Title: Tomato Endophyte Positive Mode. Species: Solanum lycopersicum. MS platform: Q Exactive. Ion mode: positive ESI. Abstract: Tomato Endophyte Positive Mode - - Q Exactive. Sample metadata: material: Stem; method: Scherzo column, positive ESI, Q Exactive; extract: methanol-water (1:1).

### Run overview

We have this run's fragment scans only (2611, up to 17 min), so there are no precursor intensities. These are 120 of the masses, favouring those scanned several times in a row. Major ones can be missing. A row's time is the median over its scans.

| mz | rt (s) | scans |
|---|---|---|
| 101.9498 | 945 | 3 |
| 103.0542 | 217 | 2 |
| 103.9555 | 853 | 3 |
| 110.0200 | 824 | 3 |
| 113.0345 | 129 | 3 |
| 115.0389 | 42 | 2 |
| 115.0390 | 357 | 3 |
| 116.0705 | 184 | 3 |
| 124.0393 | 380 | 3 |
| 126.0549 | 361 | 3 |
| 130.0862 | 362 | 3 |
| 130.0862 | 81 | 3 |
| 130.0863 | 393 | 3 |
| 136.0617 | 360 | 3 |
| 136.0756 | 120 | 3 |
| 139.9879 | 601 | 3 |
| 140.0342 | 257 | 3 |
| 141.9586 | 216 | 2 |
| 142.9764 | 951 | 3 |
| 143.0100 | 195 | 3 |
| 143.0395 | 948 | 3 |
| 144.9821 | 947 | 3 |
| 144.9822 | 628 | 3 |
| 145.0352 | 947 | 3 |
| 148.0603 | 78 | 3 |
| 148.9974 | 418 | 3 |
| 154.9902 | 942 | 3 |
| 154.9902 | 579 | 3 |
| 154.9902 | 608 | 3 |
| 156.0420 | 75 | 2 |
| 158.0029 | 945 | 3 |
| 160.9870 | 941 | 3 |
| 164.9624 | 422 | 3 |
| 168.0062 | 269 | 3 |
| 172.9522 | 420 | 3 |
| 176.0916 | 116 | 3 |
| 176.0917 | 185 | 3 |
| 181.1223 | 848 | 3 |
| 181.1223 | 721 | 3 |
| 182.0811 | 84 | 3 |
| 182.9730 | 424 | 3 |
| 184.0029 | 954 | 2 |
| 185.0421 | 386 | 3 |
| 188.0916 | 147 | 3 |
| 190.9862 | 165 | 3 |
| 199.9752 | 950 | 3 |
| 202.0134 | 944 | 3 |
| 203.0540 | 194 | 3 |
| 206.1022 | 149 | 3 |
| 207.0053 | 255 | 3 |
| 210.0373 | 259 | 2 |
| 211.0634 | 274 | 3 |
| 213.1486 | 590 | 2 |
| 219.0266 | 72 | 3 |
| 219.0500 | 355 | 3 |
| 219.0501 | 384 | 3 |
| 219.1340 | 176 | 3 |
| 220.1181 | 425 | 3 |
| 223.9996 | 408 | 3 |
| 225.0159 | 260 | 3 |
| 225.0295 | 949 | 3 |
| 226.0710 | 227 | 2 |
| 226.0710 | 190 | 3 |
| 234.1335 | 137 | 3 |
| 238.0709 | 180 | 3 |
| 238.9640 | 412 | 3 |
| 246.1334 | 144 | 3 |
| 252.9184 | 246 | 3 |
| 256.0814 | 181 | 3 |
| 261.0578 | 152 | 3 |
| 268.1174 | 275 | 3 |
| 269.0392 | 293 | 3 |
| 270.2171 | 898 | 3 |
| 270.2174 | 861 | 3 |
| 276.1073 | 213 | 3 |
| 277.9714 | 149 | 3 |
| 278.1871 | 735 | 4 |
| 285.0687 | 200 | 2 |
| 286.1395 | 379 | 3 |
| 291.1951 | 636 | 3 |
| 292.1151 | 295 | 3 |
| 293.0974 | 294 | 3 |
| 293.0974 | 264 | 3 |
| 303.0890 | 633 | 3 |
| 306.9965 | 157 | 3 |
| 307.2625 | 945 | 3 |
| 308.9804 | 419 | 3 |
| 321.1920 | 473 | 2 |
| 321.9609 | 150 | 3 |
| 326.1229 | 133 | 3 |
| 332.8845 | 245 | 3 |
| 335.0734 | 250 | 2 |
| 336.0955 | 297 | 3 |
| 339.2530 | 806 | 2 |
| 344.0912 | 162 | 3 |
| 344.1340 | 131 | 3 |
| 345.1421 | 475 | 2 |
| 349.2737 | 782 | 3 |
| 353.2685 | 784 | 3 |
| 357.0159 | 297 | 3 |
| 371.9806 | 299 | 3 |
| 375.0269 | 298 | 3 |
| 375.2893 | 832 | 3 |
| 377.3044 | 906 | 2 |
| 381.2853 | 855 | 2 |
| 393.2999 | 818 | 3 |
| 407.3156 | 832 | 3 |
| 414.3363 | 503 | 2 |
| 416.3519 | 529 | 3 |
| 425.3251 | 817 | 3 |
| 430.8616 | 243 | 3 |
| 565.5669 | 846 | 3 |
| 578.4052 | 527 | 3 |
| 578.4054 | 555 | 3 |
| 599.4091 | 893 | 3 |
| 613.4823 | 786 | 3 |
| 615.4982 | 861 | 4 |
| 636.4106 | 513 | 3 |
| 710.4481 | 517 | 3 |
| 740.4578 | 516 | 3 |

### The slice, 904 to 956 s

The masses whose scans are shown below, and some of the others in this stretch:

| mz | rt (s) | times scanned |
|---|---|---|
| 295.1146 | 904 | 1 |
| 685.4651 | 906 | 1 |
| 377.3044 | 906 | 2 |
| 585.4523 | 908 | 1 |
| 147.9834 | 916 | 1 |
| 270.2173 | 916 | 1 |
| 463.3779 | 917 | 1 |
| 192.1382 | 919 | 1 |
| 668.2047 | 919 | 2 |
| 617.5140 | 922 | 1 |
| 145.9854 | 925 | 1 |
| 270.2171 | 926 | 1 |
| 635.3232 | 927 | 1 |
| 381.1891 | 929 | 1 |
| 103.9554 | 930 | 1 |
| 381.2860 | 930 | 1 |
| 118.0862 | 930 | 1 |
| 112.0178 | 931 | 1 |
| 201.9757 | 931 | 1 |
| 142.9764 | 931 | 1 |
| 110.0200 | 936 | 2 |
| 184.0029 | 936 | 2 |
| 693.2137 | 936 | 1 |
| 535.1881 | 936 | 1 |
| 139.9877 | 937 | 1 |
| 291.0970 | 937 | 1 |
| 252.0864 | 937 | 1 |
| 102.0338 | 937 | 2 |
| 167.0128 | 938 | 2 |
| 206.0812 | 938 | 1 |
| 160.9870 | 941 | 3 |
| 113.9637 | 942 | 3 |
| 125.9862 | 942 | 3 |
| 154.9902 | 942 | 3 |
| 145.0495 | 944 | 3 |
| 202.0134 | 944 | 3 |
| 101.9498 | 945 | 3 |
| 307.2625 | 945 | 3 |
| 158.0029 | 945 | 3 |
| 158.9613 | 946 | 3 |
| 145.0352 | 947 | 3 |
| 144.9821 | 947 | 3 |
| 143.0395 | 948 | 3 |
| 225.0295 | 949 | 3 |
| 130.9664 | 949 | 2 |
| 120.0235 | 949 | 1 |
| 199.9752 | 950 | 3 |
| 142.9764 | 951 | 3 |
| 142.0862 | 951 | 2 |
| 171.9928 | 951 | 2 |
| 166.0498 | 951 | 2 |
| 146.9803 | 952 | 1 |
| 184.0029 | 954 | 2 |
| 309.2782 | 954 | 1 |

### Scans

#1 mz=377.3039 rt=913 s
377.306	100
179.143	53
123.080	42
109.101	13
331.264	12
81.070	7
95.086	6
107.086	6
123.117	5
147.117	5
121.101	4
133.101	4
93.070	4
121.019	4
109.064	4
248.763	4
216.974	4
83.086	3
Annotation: Peaks explained: 179.143 C12H19O+, 123.080 C8H11O+. C24H41O3+; most likely C24H40O3 as [M+H]+. No structure assigned. Confidence 0.84.
Structure candidates for C24H40O3 [M+H]+, most likely first: CCCCCc1oc(C=CCCCCCCCCC(=O)OCC)c(C)c1C (in silico) 16%; none of these 84%

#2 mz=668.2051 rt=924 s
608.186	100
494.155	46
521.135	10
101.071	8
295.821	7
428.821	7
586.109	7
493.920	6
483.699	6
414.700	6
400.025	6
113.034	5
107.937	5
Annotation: Neutral losses: C2H4O2 to 608.186. By mass alone: 101.071 C4H9N2O+.

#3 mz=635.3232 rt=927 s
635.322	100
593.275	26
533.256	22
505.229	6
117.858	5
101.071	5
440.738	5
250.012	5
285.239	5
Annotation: Neutral losses: C3H6 to 593.275. By mass alone: 101.071 C4H9N2O+.

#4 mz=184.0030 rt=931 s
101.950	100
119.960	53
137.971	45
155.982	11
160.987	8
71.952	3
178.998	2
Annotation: Reads as inorganic or metal-containing ion. Confidence 0.80.

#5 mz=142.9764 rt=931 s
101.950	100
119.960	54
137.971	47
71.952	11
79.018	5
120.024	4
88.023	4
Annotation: Reads as inorganic or metal-containing ion. Confidence 0.80.

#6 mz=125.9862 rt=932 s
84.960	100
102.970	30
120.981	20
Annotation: Probably not a sample metabolite as such: calcium adduct ion, CaC3H4NO2+. Confidence 0.65.

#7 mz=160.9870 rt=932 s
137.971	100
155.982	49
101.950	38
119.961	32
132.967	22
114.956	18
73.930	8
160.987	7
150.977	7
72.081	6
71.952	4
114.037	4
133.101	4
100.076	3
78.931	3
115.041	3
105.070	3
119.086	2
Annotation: Reads as inorganic or metal-containing ion. Confidence 0.80.

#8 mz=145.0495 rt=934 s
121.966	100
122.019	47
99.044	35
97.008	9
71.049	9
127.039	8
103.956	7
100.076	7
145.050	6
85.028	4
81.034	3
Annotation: Neutral losses: CH2O2 to 99.044. Assigned ions: 127.039 C6H7O3+, 99.044 C5H7O2+, 71.049 C4H7O+. Ion formula C6H9O4+; adduct and structure open. Some main peaks are unassigned, so the spectrum may be mixed.

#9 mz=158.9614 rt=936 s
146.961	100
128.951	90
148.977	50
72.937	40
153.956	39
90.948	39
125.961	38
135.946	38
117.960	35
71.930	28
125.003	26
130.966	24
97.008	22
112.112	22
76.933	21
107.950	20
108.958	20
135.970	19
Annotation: Reads as salt cluster ion. Confidence 0.80.

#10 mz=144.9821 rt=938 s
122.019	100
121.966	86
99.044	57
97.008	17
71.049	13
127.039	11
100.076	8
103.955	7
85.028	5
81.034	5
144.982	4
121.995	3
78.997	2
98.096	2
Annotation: Reads as inorganic or metal-containing ion. This scan alone may not settle the call. Confidence 0.78.

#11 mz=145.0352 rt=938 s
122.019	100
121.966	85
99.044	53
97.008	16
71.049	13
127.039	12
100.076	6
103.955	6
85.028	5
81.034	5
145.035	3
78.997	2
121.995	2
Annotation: By mass alone: 99.044 C5H7O2+, 85.028 C4H5O2+.

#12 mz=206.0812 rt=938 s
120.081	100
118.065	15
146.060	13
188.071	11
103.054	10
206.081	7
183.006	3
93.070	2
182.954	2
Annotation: Fragments: 146.060 C9H8NO+, 120.081 C8H10N+, 118.065 C8H8N+. Ion formula C11H12NO3+; adduct and structure open. May be an in-source fragment. Confidence 1.00.

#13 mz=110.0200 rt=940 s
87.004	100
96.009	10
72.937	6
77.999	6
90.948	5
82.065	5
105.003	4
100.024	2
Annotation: Reads as inorganic or metal-containing ion. Confidence 0.92.

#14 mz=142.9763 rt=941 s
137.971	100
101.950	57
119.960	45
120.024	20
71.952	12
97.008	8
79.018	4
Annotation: Reads as inorganic or metal-containing ion. Confidence 0.80.

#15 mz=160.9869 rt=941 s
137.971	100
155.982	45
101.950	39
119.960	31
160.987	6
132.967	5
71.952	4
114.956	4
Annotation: Reads as inorganic or metal-containing ion. Confidence 0.80.

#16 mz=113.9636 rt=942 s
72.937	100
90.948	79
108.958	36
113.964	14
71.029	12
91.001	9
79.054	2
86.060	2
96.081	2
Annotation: Probably not a sample metabolite as such: iron adduct ion, FeC2H4NO+. Confidence 0.97.

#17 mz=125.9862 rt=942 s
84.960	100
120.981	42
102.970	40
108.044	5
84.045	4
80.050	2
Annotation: Probably not a sample metabolite as such: calcium adduct ion, CaC3H4NO2+. Confidence 0.65.

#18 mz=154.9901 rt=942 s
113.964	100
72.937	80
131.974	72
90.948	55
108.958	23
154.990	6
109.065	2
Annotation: Reads as inorganic or metal-containing ion. Confidence 0.80.

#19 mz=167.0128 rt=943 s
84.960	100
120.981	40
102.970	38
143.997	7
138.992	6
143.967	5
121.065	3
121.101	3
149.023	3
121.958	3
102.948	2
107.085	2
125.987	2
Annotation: Reads as inorganic or metal-containing ion. Confidence 0.80.

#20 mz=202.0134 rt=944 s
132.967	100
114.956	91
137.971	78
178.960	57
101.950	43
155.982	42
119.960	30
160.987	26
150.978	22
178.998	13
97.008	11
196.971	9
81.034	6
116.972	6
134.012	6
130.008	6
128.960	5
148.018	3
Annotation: Reads as inorganic or metal-containing ion. Confidence 0.80.

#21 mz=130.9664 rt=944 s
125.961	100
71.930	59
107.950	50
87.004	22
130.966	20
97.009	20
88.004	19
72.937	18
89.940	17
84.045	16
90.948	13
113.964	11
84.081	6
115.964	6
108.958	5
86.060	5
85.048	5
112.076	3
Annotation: Probably not a sample metabolite as such: iron adduct ion, FeC2H5NO2+. Confidence 0.97.

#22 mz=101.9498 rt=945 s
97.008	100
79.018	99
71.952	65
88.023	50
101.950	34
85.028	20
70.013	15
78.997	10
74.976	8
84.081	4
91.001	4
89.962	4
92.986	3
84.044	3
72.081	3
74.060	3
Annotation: Unassigned.

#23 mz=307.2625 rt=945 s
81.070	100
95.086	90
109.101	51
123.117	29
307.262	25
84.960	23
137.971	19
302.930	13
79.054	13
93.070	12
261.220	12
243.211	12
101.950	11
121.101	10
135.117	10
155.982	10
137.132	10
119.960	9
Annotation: Neutral losses: C2H6O to 261.220. C20H35O2+; most likely C20H34O2 as [M+H]+. No structure assigned. Confidence 0.95.

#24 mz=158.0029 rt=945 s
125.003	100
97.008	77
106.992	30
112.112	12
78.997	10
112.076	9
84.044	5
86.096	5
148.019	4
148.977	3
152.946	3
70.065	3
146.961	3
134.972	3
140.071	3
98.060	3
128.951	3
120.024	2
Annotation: Not annotated.

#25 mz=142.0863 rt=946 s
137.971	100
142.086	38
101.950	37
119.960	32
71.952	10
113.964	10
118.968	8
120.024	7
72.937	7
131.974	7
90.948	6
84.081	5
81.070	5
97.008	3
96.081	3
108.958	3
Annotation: Assigned product ions: 84.081 C5H10N+, 81.070 C6H9+. Tentative composition C7H12NO2+. Some main peaks are unassigned, so the spectrum may be mixed.

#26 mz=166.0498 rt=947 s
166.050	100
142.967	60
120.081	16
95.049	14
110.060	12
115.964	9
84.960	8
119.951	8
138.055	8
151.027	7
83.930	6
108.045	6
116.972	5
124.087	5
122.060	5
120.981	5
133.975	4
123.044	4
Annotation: Neutral losses: CO to 138.055. Fragment formulas: 110.060 C6H8NO+, 95.049 C6H7O+. C8H8NO3+; most likely C8H7NO3 as [M+H]+. No structure assigned.

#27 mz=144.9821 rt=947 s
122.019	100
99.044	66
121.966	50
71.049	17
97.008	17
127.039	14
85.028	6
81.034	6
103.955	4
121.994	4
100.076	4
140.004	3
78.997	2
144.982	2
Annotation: No confident match or formula.

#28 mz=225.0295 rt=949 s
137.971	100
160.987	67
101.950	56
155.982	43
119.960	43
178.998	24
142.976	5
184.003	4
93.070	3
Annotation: Reads as inorganic or metal-containing ion. Confidence 0.80.

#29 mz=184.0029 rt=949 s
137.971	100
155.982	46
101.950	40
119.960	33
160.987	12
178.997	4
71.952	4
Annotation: Reads as inorganic or metal-containing ion. Confidence 0.80.

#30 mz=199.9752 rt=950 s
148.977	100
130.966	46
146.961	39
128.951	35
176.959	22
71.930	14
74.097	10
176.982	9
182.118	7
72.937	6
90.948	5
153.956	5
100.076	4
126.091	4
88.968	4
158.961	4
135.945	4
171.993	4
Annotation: Reads as inorganic or metal-containing ion. Confidence 0.80.

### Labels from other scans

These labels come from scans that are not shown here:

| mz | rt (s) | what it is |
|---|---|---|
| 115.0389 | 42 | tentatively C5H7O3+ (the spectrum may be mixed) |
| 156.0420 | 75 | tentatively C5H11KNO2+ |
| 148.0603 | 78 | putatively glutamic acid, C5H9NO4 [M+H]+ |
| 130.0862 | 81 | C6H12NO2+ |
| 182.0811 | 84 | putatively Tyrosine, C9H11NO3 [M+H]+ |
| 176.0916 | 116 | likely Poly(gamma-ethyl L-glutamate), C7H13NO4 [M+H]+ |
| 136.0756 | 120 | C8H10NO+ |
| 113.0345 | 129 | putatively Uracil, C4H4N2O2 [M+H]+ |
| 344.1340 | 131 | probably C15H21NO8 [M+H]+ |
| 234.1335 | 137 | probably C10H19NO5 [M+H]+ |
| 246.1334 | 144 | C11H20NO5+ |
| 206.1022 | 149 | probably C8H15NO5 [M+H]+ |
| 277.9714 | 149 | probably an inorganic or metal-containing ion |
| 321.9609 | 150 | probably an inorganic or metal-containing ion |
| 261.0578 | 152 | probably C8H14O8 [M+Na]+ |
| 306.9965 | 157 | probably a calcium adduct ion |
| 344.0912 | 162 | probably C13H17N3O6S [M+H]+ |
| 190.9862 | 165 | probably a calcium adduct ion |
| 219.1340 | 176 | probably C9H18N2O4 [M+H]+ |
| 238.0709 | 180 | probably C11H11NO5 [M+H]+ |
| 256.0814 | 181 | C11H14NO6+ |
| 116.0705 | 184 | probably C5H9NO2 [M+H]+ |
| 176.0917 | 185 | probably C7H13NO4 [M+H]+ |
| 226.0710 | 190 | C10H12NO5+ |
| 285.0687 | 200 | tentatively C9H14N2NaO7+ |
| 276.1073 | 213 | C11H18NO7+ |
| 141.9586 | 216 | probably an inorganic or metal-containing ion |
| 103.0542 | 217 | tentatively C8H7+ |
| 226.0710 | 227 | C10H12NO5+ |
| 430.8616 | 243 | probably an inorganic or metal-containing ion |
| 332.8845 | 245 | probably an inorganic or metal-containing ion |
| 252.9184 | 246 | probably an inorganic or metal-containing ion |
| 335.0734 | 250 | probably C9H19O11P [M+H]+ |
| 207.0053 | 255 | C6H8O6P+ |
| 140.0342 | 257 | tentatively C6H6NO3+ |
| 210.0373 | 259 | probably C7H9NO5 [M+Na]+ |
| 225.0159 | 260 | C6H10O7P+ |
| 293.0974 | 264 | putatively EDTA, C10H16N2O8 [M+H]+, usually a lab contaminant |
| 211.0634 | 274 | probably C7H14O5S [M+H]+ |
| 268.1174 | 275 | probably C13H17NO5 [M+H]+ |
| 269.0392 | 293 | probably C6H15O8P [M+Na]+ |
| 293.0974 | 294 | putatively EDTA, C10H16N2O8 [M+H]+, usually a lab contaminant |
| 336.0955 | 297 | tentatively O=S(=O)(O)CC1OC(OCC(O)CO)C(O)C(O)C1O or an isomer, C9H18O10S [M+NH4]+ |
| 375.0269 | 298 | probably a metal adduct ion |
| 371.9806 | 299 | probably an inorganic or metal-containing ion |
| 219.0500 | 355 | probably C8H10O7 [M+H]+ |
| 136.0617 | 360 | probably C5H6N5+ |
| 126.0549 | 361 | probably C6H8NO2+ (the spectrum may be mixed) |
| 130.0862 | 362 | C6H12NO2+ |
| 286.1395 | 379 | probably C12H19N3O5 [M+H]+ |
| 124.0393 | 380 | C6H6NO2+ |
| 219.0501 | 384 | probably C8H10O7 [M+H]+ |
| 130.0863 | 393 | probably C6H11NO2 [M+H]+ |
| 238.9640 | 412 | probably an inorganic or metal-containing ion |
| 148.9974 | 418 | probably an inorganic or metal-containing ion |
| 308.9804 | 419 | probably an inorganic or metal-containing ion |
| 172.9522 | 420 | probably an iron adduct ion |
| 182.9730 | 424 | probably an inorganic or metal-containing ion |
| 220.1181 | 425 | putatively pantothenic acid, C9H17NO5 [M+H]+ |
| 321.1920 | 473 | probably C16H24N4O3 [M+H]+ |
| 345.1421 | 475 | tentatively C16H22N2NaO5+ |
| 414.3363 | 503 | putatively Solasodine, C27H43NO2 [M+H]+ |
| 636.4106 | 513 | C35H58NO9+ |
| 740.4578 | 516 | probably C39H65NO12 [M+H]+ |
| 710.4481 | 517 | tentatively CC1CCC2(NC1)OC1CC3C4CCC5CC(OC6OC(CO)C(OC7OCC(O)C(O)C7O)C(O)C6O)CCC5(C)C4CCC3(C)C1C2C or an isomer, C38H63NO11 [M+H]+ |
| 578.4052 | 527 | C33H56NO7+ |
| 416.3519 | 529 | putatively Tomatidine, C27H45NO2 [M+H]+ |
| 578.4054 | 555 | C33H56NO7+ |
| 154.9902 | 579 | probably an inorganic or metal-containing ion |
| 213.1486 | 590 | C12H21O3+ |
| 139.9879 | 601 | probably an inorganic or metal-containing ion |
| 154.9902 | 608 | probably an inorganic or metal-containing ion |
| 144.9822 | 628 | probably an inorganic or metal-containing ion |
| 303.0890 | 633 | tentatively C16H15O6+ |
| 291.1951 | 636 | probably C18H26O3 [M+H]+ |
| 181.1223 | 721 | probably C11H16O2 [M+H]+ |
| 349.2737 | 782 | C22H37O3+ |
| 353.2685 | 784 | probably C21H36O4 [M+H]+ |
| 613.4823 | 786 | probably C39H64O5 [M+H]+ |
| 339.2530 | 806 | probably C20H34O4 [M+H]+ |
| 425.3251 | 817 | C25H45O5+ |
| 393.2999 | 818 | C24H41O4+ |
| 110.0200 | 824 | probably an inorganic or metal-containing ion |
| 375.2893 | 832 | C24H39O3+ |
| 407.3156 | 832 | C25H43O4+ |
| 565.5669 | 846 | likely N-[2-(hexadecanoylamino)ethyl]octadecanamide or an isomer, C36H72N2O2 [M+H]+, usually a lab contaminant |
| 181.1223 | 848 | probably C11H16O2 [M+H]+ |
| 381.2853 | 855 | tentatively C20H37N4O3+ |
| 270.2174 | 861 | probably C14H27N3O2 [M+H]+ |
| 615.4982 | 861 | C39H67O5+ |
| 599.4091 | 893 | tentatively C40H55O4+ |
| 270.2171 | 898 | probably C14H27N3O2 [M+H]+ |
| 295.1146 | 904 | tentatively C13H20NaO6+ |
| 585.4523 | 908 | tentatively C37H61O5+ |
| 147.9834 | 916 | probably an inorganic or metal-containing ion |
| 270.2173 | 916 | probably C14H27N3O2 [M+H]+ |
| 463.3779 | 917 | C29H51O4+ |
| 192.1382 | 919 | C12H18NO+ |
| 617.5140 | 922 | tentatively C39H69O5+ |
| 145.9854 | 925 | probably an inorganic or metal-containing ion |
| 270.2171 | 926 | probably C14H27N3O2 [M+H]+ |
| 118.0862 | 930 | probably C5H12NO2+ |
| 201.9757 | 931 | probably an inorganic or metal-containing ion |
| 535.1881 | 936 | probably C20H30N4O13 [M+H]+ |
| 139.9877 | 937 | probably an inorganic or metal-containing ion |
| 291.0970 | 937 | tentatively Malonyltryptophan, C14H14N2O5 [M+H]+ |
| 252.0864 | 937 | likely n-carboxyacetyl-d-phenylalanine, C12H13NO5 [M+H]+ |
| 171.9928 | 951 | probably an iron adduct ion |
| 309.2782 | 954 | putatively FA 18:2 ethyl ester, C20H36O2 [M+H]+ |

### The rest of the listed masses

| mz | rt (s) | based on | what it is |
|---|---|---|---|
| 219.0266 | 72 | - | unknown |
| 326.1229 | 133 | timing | probably [M+H-H2O]+ of the molecule that gives 344.1340 (C15H21NO8) |
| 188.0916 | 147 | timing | probably [M+H-H2O]+ of the molecule that gives 206.1022 (C8H15NO5) |
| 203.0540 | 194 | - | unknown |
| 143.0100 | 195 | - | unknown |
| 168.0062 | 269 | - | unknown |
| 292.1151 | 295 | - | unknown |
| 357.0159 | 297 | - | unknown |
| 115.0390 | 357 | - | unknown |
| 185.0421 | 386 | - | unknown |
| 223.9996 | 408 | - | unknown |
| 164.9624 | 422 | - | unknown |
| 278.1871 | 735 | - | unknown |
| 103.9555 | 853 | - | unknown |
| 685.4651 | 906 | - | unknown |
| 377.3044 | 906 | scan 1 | probably C24H40O3 [M+H]+ |
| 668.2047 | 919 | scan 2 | unknown |
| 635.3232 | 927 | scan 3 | unknown |
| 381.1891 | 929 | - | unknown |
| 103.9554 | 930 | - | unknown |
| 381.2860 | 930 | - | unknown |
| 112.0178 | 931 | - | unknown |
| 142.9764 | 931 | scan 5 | probably an inorganic or metal-containing ion |
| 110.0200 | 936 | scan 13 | probably an inorganic or metal-containing ion |
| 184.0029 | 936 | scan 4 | probably an inorganic or metal-containing ion |
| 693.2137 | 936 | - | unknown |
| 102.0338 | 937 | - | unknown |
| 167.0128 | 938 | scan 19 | probably an inorganic or metal-containing ion |
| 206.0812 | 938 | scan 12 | C11H12NO3+ |
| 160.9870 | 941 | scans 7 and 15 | probably an inorganic or metal-containing ion |
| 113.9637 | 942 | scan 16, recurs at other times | probably an iron adduct ion (perhaps background, or a peak's tail) |
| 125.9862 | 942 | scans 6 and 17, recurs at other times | probably a calcium adduct ion (perhaps background, or a peak's tail) |
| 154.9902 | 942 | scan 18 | probably an inorganic or metal-containing ion |
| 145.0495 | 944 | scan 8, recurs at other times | probably C6H9O4+ (the spectrum may be mixed) (perhaps background, or a peak's tail) |
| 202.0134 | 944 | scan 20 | probably an inorganic or metal-containing ion |
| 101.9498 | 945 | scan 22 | unknown |
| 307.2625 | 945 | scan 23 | probably C20H34O2 [M+H]+ |
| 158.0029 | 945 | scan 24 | unknown |
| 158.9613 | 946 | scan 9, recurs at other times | probably a salt cluster ion (perhaps background, or a peak's tail) |
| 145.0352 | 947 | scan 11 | unknown |
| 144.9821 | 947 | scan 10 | probably an inorganic or metal-containing ion |
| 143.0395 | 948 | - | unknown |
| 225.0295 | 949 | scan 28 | probably an inorganic or metal-containing ion |
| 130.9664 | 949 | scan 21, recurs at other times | probably an iron adduct ion (perhaps background, or a peak's tail) |
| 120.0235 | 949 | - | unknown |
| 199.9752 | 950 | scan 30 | probably an inorganic or metal-containing ion |
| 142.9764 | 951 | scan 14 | probably an inorganic or metal-containing ion |
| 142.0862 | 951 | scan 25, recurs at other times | tentatively C7H12NO2+ (the spectrum may be mixed) (perhaps background, or a peak's tail) |
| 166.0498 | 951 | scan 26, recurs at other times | probably C8H7NO3 [M+H]+ (perhaps background, or a peak's tail) |
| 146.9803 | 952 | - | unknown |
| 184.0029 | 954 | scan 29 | probably an inorganic or metal-containing ion |

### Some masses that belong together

- At 131 s, 2 masses probably come from one molecule, C15H21NO8: 344.1340 [M+H]+ and 326.1229 [M+H-H2O]+.
- At 149 s, 2 masses probably come from one molecule, C8H15NO5: 206.1022 [M+H]+ and 188.0916 [M+H-H2O]+.